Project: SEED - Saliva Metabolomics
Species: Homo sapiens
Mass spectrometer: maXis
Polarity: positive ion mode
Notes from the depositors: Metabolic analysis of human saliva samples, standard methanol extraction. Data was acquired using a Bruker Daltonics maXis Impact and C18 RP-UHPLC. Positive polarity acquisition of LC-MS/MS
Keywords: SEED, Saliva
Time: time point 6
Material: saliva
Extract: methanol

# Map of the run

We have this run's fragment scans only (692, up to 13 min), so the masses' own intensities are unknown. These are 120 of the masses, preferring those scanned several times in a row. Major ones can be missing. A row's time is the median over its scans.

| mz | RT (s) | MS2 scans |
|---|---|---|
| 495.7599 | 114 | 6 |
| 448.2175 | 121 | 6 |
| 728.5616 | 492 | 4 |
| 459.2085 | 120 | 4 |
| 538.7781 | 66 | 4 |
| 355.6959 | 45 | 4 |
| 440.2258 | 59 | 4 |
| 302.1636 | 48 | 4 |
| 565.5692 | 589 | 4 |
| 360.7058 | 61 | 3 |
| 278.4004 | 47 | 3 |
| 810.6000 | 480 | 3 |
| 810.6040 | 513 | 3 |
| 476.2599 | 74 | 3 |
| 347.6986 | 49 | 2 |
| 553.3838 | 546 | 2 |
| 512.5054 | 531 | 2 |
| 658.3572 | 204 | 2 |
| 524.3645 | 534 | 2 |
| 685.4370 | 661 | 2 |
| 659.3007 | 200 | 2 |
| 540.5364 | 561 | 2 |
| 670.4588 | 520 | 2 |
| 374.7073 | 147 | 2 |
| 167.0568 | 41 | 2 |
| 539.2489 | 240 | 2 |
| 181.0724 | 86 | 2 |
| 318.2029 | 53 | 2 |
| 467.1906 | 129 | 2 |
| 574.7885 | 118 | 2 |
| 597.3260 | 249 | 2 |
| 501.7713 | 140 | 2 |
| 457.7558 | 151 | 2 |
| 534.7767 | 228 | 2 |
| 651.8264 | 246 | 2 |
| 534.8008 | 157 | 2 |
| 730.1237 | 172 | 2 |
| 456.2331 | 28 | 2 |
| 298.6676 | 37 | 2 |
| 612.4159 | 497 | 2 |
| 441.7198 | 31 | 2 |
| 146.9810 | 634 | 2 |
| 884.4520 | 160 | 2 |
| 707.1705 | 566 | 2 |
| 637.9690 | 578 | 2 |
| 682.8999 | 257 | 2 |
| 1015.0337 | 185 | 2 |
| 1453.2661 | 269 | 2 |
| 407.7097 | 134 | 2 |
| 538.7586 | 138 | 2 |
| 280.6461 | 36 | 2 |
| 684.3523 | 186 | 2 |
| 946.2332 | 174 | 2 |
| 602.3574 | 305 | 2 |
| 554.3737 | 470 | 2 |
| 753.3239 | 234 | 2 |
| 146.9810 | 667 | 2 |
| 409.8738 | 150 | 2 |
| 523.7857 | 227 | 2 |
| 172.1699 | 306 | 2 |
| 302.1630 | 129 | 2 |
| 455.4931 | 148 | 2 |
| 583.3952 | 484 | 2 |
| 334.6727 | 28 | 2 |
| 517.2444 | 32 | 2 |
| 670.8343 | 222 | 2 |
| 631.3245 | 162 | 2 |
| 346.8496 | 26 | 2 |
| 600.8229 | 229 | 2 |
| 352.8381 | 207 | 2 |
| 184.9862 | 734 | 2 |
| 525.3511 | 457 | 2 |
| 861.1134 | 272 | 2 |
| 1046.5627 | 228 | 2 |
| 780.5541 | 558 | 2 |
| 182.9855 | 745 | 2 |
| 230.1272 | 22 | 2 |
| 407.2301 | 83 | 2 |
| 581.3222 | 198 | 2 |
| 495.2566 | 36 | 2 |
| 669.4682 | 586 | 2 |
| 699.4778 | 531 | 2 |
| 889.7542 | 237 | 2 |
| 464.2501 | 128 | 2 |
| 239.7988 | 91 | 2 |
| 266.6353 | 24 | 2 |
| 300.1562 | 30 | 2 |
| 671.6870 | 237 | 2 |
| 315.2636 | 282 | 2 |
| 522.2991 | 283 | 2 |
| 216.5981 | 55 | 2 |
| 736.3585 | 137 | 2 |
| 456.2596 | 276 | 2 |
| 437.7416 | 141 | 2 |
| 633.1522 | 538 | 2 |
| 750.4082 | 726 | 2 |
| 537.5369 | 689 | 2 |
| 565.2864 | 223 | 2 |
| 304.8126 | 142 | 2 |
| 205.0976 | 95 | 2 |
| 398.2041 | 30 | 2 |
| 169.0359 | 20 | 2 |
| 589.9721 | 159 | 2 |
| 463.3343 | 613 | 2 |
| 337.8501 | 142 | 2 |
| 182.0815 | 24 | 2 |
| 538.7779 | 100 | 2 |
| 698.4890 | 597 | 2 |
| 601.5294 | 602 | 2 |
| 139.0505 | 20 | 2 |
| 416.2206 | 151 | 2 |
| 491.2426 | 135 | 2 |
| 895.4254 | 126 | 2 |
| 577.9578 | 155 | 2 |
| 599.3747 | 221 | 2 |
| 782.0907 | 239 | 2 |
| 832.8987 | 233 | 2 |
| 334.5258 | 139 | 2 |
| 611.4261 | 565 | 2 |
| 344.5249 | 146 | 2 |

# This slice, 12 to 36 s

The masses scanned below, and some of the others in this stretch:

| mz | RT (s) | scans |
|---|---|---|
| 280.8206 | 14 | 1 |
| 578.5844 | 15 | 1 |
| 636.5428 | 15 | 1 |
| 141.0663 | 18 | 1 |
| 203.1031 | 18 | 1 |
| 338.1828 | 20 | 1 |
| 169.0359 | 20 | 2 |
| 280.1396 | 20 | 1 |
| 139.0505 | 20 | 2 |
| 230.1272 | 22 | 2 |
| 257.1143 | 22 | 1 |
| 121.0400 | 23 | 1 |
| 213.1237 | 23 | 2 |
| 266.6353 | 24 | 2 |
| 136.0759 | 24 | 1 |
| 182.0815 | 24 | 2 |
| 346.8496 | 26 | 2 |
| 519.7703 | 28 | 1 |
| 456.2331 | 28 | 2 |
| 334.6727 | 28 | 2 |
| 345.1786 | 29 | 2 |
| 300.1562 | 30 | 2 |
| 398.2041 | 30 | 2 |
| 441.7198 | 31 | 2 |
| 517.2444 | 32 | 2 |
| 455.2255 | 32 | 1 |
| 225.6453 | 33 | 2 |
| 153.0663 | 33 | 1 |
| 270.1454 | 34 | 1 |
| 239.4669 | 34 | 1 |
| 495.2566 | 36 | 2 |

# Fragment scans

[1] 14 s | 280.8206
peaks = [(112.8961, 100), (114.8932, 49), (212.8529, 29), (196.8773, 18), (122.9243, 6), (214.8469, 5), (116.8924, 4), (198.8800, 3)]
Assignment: Likely inorganic or metal-containing ion.

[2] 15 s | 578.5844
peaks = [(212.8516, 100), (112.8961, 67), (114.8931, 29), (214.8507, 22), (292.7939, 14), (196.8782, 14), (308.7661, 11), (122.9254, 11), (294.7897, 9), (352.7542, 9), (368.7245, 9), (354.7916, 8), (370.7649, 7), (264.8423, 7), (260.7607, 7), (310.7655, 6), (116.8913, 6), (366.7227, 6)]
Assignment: Likely inorganic or metal-containing ion.

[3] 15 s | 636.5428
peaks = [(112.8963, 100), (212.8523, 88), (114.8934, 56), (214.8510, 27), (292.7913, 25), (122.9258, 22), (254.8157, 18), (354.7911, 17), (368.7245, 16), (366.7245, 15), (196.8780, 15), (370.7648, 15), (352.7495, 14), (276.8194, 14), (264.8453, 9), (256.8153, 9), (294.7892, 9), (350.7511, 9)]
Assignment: Likely inorganic or metal-containing ion.

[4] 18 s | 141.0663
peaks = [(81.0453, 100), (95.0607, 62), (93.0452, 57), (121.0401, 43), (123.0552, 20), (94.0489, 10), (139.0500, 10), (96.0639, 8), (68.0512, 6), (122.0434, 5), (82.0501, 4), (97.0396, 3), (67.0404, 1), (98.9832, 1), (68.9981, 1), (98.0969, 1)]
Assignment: Tentatively imidazole propionate, O=C(O)CCc1c[nH]cn1 (C6H8N2O2, [M+H]+). Class: Azoles.
Ranked candidates for C6H8N2O2 [M+H]+: imidazole propionate, O=C(O)CCc1c[nH]cn1, p=0.67; none of these, p=0.33
Peaks: 123.0552 C6H7N2O+ (H2O lost); 95.0607 C5H7N2+ (CH2O2 lost); 93.0452 C5H5N2+ (CH4O2 lost); 81.0453 C4H5N2+ (C2H4O2 lost)

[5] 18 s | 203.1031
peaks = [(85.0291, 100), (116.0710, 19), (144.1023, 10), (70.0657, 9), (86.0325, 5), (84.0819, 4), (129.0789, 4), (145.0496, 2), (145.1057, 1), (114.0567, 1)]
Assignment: Likely Ser-Pro, NC(CO)C(=O)N1CCCC1C(=O)O or a close isomer (C8H14N2O4, [M+H]+). Class: Carboxylic acids and derivatives.
Peaks: 144.1023 C7H14NO2+ (CHNO2 lost); 116.0710 C5H10NO2+ (C3H5NO2 lost); 85.0291 C4H5O2+ (C4H10N2O2 lost); 84.0819 C5H10N+ (C3H5NO4 lost); 70.0657 C4H8N+ (C4H7NO4 lost)

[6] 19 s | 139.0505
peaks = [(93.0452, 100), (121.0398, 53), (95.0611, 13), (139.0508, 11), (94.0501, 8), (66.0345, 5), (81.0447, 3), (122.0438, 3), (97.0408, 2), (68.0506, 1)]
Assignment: Level 2: Urocanic acid | C6H6N2O2 | [M+H]+ | O=C(O)C=Cc1cnc[nH]1. Class: Azoles.
Peaks: 139.0508 C6H7N2O2+ precursor; 121.0398 C6H5N2O+ (H2O lost); 97.0408 C4H5N2O+ (C2H2O lost); 95.0611 C5H7N2+ (CO2 lost); 93.0452 C5H5N2+ (CH2O2 lost); 66.0345 C4H4N+ (C2H3NO2 lost)

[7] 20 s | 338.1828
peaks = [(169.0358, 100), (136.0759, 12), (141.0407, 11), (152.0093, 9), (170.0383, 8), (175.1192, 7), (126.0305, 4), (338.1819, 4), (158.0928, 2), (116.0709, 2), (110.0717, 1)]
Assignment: Best ion formula, uncertain: C15H24N5O4+.
Peaks: 338.1819 C15H24N5O4+ precursor; 175.1192 C6H15N4O2+ (C9H9NO2 lost); 169.0358 C5H5N4O3+ (C10H19NO lost); 141.0407 C4H5N4O2+ (C11H19NO2 lost); 136.0759 C8H10NO+; 126.0305 C4H4N3O2+

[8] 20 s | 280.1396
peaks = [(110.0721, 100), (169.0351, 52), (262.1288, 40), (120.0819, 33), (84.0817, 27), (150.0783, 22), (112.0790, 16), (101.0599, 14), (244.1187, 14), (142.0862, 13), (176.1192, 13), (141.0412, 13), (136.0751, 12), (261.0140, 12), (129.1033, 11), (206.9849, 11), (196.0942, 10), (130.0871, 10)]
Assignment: Likely formula C11H21NO7 ([M+H]+, ion C11H22NO7+). A better scan would help confirm this.
Ranked candidates for C11H21NO7 [M+H]+: O=C(O)CCCCNCC(=O)C(O)C(O)C(O)CO, p=0.21; O=CC(NCCCCC(=O)O)C(O)C(O)C(O)CO, p=0.08; O=C(O)CCCCNCC1(O)OC(CO)C(O)C1O (in silico), p=0.06; none of these, p=0.65
Peaks: 262.1288 C11H20NO6+ (H2O lost); 244.1187 C11H18NO5+ (2 H2O lost); 169.0351 C4H9O7+ (C7H13N lost); 142.0862 C7H12NO2+ (C4H10O5 lost); 130.0871 C6H12NO2+ (C5H10O5 lost); 120.0819 C8H10N+; 101.0599 C5H9O2+ (C6H13NO5 lost); 84.0817 C5H10N+ (C6H12O7 lost)

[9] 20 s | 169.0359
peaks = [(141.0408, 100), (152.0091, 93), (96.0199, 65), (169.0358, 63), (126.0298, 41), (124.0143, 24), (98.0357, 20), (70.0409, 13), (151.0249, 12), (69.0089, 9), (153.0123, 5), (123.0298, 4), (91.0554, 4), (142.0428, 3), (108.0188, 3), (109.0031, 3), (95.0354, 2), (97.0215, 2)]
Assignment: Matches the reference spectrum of Uric acid. Formula C5H4N4O3, ion [M+H]+, structure O=c1[nH]c(=O)c2[nH]c(=O)[nH]c2[nH]1. Compound class: Organoheterocyclic compounds / Imidazopyrimidines.
Peaks: 169.0358 C5H5N4O3+ precursor; 151.0249 C5H3N4O2+ (H2O lost); 141.0408 C4H5N4O2+ (CO lost); 126.0298 C4H4N3O2+ (HNCO lost); 124.0143 C4H2N3O2+ (CH3NO lost); 123.0298 C4H3N4O+ (CH2O2 lost); 98.0357 C3H4N3O+ (C2HNO2 lost); 96.0199 C3H2N3O+ (C2H3NO2 lost); 69.0089 C2HN2O+ (C3H4N2O2 lost)

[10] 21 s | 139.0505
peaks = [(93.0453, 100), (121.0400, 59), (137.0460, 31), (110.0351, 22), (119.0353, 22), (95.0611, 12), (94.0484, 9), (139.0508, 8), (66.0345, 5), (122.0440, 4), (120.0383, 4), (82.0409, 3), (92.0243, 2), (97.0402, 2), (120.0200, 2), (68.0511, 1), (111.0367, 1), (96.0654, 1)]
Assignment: Likely Urocanic acid, O=C(O)C=Cc1cnc[nH]1 (C6H6N2O2, [M+H]+). Class: Azoles.
Ranked candidates for C6H6N2O2 [M+H]+: Urocanic acid, O=C(O)C=Cc1cnc[nH]1, p=0.83; 2-(1H-pyrimidin-6-ylidene)acetic acid, O=C(O)C=C1C=CN=CN1, p=0.06; none of these, p=0.11
Peaks: 121.0400 C6H5N2O+ (H2O lost); 95.0611 C5H7N2+ (CO2 lost); 93.0453 C5H5N2+ (CH2O2 lost); 66.0345 C4H4N+ (C2H3NO2 lost)

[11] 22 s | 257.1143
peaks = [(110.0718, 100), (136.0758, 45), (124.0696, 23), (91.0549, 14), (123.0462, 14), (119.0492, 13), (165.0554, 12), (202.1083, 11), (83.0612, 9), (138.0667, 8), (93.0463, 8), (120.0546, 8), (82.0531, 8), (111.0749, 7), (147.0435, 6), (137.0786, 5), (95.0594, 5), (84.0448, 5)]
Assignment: Best ion formula, uncertain: C11H17N2O5+. Another ion of the same compound would help confirm this.

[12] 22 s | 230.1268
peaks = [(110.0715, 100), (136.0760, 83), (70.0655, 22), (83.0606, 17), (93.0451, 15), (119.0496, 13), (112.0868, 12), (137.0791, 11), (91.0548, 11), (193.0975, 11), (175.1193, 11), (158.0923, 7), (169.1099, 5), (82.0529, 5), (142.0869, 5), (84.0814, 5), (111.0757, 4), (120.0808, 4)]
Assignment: Fragments with one fitting formula: 136.0760 C8H10NO+, 112.0868 C5H10N3+, 110.0715 C5H8N3+, 93.0451 C5H5N2+, 91.0548 C7H7+, 83.0606 C4H7N2+, 70.0655 C4H8N+. Often a marker: 136.0760 (tyrosine immonium), 110.0715 (histidine immonium), 70.0655 (proline immonium); isomers are possible.

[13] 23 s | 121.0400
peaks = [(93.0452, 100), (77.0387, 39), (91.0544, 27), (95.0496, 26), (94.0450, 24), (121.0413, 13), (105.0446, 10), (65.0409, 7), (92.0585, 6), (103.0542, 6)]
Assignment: Likely formula C6H4N2O ([M+H]+, ion C6H5N2O+).

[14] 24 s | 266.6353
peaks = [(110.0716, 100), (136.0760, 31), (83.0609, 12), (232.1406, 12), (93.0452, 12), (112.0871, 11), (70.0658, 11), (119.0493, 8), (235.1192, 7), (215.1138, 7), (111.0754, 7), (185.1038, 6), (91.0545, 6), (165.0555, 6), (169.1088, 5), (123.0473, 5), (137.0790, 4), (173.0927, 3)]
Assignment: Unknown.

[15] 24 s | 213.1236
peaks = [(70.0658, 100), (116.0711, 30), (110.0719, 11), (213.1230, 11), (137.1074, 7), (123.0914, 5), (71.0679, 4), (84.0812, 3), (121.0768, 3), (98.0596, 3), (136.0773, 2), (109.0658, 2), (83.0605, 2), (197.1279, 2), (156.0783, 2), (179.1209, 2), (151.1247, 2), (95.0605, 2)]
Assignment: Tentatively Pro-Pro, O=C(O)C1CCCN1C(=O)C1CCCN1 or a related isomer (C10H16N2O3, [M+H]+). Class: Carboxylic acids and derivatives.
Peaks: 213.1230 C10H17N2O3+ precursor; 137.1074 C8H13N2+ (C2H4O3 lost); 123.0914 C7H11N2+ (C3H6O3 lost); 116.0711 C5H10NO2+ (C5H7NO lost); 70.0658 C4H8N+ (C6H9NO3 lost)

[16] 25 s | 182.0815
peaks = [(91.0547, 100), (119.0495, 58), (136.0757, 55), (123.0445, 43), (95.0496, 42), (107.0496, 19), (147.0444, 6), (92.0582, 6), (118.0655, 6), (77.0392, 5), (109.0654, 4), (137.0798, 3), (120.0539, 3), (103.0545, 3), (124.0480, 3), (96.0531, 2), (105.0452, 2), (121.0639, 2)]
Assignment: Level 2: Tyrosine | C9H11NO3 | [M+H]+ | NC(Cc1ccc(O)cc1)C(=O)O. Class: Organic acids and derivatives / Carboxylic acids and derivatives.
Peaks: 147.0444 C9H7O2+ (H2O + NH3 lost); 136.0757 C8H10NO+ tyrosine immonium; 123.0445 C7H7O2+ (C2H5NO lost); 119.0495 C8H7O+ (CH5NO2 lost); 118.0655 C8H8N+ (CH2O2 + H2O lost); 109.0654 C7H9O+ (C2H3NO2 lost); 107.0496 C7H7O+ hydroxybenzyl; 103.0545 C8H7+ (CH5NO3 lost); 95.0496 C6H7O+ (C3H5NO2 lost); 91.0547 C7H7+ benzyl/tropylium; 77.0392 C6H5+ phenyl

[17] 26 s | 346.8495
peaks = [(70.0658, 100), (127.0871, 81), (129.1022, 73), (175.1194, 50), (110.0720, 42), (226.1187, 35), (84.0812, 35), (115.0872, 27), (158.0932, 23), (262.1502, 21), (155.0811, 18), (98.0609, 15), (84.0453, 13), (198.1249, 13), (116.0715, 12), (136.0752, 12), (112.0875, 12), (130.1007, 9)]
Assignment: Fragments with one fitting formula: 129.1022 C6H13N2O+, 127.0871 C6H11N2O+, 115.0872 C5H11N2O+, 112.0875 C5H10N3+, 110.0720 C5H8N3+, 84.0812 C5H10N+, 70.0658 C4H8N+. Often a marker: 110.0720 (histidine immonium), 84.0812 (lysine or pipecolate immonium), 70.0658 (proline immonium); isomers are possible.

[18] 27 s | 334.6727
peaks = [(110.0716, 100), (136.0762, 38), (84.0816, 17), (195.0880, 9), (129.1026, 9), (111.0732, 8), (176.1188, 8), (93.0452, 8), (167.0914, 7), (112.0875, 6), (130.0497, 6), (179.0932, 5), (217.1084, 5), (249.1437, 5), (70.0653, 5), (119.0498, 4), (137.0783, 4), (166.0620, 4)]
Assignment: Fragments with one fitting formula: 130.0497 C5H8NO3+, 129.1026 C6H13N2O+, 112.0875 C5H10N3+, 110.0716 C5H8N3+, 93.0452 C5H5N2+, 70.0653 C4H8N+. Often a marker: 110.0716 (histidine immonium); isomers are possible.

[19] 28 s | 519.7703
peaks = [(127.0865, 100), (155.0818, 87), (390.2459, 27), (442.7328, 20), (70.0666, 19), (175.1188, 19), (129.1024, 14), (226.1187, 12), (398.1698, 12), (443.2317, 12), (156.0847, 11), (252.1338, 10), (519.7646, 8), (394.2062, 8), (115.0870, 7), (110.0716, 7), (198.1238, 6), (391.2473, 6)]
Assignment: Fragments with one fitting formula: 155.0818 C7H11N2O2+, 129.1024 C6H13N2O+, 127.0865 C6H11N2O+, 115.0870 C5H11N2O+, 110.0716 C5H8N3+.

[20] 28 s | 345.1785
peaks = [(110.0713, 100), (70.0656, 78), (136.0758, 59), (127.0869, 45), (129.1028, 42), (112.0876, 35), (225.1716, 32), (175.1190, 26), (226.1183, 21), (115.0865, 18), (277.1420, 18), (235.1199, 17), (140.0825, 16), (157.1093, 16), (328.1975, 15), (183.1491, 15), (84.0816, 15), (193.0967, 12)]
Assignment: Fragments with one fitting formula: 157.1093 C6H13N4O+, 140.0825 C6H10N3O+, 136.0758 C8H10NO+, 129.1028 C6H13N2O+, 127.0869 C6H11N2O+, 115.0865 C5H11N2O+, 112.0876 C5H10N3+, 110.0713 C5H8N3+, 70.0656 C4H8N+. Often a marker: 136.0758 (tyrosine immonium), 110.0713 (histidine immonium), 70.0656 (proline immonium); isomers are possible.

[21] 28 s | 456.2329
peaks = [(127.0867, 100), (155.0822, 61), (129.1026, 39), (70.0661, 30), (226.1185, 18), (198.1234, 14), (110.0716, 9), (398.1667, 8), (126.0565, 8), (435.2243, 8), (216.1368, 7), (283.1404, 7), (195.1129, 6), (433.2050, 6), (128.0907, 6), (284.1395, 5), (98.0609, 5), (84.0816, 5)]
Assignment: Fragments with one fitting formula: 155.0822 C7H11N2O2+, 129.1026 C6H13N2O+, 127.0867 C6H11N2O+, 110.0716 C5H8N3+.

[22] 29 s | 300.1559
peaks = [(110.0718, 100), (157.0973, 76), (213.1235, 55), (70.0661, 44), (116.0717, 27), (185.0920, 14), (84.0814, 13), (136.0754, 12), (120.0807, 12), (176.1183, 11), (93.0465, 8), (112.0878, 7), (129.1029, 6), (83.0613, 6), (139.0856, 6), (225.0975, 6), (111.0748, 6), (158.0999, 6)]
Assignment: Likely Ser-Pro-Pro, NC(CO)C(=O)N1CCCC1C(=O)N1CCCC1C(=O)O or a close isomer (C13H21N3O5, [M+H]+). Class: Polypeptides.
Peaks: 213.1235 C10H17N2O3+ (C3H5NO2 lost); 185.0920 C8H13N2O3+ (C5H9NO2 lost); 176.1183 C10H14N3+ (C3H8O5 lost); 157.0973 C7H13N2O2+ (C6H9NO3 lost); 136.0754 C8H10NO+ (C5H12N2O4 lost); 129.1029 C6H13N2O+ (C7H9NO4 lost); 120.0807 C8H10N+ (C5H12N2O5 lost); 116.0717 C5H10NO2+ (C8H12N2O3 lost); 112.0878 C5H10N3+ (C8H12O5 lost); 110.0718 C5H8N3+ (C8H14O5 lost); 84.0814 C5H10N+; 83.0613 C4H7N2+; 70.0661 C4H8N+

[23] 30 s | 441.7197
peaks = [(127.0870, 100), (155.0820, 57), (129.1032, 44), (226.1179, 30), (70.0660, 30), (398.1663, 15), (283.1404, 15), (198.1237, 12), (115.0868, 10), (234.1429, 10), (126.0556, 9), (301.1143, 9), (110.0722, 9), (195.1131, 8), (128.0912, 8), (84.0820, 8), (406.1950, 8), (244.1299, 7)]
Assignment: Fragments with one fitting formula: 155.0820 C7H11N2O2+, 127.0870 C6H11N2O+, 126.0556 C6H8NO2+, 115.0868 C5H11N2O+.

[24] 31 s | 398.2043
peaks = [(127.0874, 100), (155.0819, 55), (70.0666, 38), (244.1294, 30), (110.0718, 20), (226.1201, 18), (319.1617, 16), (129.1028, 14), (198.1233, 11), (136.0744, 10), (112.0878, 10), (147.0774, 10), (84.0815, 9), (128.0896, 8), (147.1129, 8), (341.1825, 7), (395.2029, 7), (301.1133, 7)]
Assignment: Likely formula C17H27N5O6 ([M+H]+, ion C17H28N5O6+). Class: Polypeptides.
Ranked candidates for C17H27N5O6 [M+H]+: NCC(=O)N1CCCC1C(=O)N1CCCC1C(=O)NC(CCC(N)=O)C(=O)O (in silico), p=0.17; CC(NC(=O)C1CCCN1C(=O)CN)C(=O)NCC(=O)N1CCCC1C(=O)O, p=0.08; none of these, p=0.75
Peaks: 341.1825 C15H25N4O5+ (C2H3NO lost); 319.1617 C12H23N4O6+ (C5H5N lost); 244.1294 C10H18N3O4+ (C7H10N2O2 lost); 226.1201 C10H16N3O3+ (C7H12N2O3 lost); 155.0819 C7H11N2O2+; 147.1129 C6H15N2O2+; 147.0774 C5H11N2O3+; 136.0744 C6H8N4+•; 129.1028 C6H13N2O+; 127.0874 C6H11N2O+; 112.0878 C5H10N3+; 110.0718 C5H8N3+; 84.0815 C5H10N+

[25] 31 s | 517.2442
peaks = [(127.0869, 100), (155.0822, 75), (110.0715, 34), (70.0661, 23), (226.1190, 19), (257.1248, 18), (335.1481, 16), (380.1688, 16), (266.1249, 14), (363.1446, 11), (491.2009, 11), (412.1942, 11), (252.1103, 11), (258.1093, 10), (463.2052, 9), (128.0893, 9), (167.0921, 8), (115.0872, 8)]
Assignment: Fragments with one fitting formula: 167.0921 C6H15O5+, 155.0822 C7H11N2O2+, 127.0869 C6H11N2O+, 115.0872 C5H11N2O+, 110.0715 C5H8N3+. Often a marker: 110.0715 (histidine immonium); isomers are possible.

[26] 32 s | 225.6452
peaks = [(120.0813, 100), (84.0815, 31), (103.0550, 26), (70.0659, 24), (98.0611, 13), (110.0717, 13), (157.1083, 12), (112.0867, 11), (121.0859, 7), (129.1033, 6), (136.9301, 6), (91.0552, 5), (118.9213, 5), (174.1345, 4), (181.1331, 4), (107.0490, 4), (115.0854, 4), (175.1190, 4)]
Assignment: Unassigned.

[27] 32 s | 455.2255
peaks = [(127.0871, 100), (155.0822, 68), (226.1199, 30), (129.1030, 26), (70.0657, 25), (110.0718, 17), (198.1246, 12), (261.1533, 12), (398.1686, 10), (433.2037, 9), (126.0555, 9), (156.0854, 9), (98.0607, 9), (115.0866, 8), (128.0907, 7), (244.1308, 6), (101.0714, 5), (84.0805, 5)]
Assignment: Best ion formula, uncertain: C19H31N6O7+. Class: Polypeptides.
Peaks: 398.1686 C16H24N5O7+ (C3H7N lost); 244.1308 C10H18N3O4+; 226.1199 C10H16N3O3+; 198.1246 C9H16N3O2+; 155.0822 C7H11N2O2+; 129.1030 C6H13N2O+; 127.0871 C6H11N2O+; 126.0555 C6H8NO2+; 115.0866 C5H11N2O+; 110.0718 C5H8N3+; 101.0714 C4H9N2O+; 98.0607 C5H8NO+; 84.0805 C5H10N+; 70.0657 C4H8N+

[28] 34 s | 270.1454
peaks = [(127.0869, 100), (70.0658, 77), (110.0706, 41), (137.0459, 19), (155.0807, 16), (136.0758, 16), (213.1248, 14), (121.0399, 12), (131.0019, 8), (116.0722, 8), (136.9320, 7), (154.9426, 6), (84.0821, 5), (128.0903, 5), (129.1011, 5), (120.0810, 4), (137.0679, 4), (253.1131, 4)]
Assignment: Tentatively Gly-Pro-Pro, NCC(=O)N1CCCC1C(=O)N1CCCC1C(=O)O or a related isomer (C12H19N3O4, [M+H]+). A better scan would help confirm this.
Peaks: 213.1248 C10H17N2O3+ (C2H3NO lost); 136.0758 C8H10NO+ (C4H10N2O3 lost); 127.0869 C6H11N2O+ (C6H9NO3 lost); 121.0399 C6H5N2O+ (C6H15NO3 lost); 110.0706 C5H8N3+ (C7H12O4 lost); 70.0658 C4H8N+

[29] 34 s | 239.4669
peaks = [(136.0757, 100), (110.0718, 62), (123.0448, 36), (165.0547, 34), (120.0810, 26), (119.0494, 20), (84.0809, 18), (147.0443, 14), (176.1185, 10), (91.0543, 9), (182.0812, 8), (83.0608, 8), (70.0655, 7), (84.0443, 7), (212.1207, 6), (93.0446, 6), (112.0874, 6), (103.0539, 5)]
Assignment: No confident match or formula.

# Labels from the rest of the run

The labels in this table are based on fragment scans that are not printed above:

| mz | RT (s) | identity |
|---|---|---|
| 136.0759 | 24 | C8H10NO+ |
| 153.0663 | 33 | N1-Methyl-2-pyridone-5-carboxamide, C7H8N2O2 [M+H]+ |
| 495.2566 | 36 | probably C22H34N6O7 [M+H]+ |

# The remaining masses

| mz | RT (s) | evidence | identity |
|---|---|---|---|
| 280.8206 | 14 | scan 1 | probably an inorganic or metal-containing ion |
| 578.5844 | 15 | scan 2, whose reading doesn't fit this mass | unknown |
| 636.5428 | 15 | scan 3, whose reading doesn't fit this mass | unknown |
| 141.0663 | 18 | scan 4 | tentatively imidazole propionate, C6H8N2O2 [M+H]+ |
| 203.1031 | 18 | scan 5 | likely Ser-Pro or an isomer, C8H14N2O4 [M+H]+ |
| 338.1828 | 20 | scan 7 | tentatively C15H24N5O4+ |
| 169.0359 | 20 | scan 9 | putatively Uric acid, C5H4N4O3 [M+H]+ |
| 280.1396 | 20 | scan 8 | probably C11H21NO7 [M+H]+ |
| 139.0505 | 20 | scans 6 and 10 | putatively Urocanic acid, C6H6N2O2 [M+H]+ |
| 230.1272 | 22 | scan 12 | unknown |
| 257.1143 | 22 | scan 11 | tentatively C11H17N2O5+ |
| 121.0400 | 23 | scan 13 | probably C6H4N2O [M+H]+ |
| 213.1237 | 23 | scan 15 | tentatively Pro-Pro or an isomer, C10H16N2O3 [M+H]+ |
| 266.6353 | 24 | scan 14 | unknown |
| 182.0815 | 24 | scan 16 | putatively Tyrosine, C9H11NO3 [M+H]+ |
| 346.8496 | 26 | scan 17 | unknown |
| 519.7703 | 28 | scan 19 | unknown |
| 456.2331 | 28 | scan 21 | unknown |
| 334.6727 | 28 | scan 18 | unknown |
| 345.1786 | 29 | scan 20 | unknown |
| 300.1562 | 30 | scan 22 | likely Ser-Pro-Pro or an isomer, C13H21N3O5 [M+H]+ |
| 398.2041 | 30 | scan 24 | probably C17H27N5O6 [M+H]+ |
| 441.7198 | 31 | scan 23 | unknown |
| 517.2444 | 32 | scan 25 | unknown |
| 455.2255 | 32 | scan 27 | tentatively C19H31N6O7+ |
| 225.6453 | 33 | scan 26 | unknown |
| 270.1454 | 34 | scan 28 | tentatively Gly-Pro-Pro or an isomer, C12H19N3O4 [M+H]+ |
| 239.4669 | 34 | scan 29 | unknown |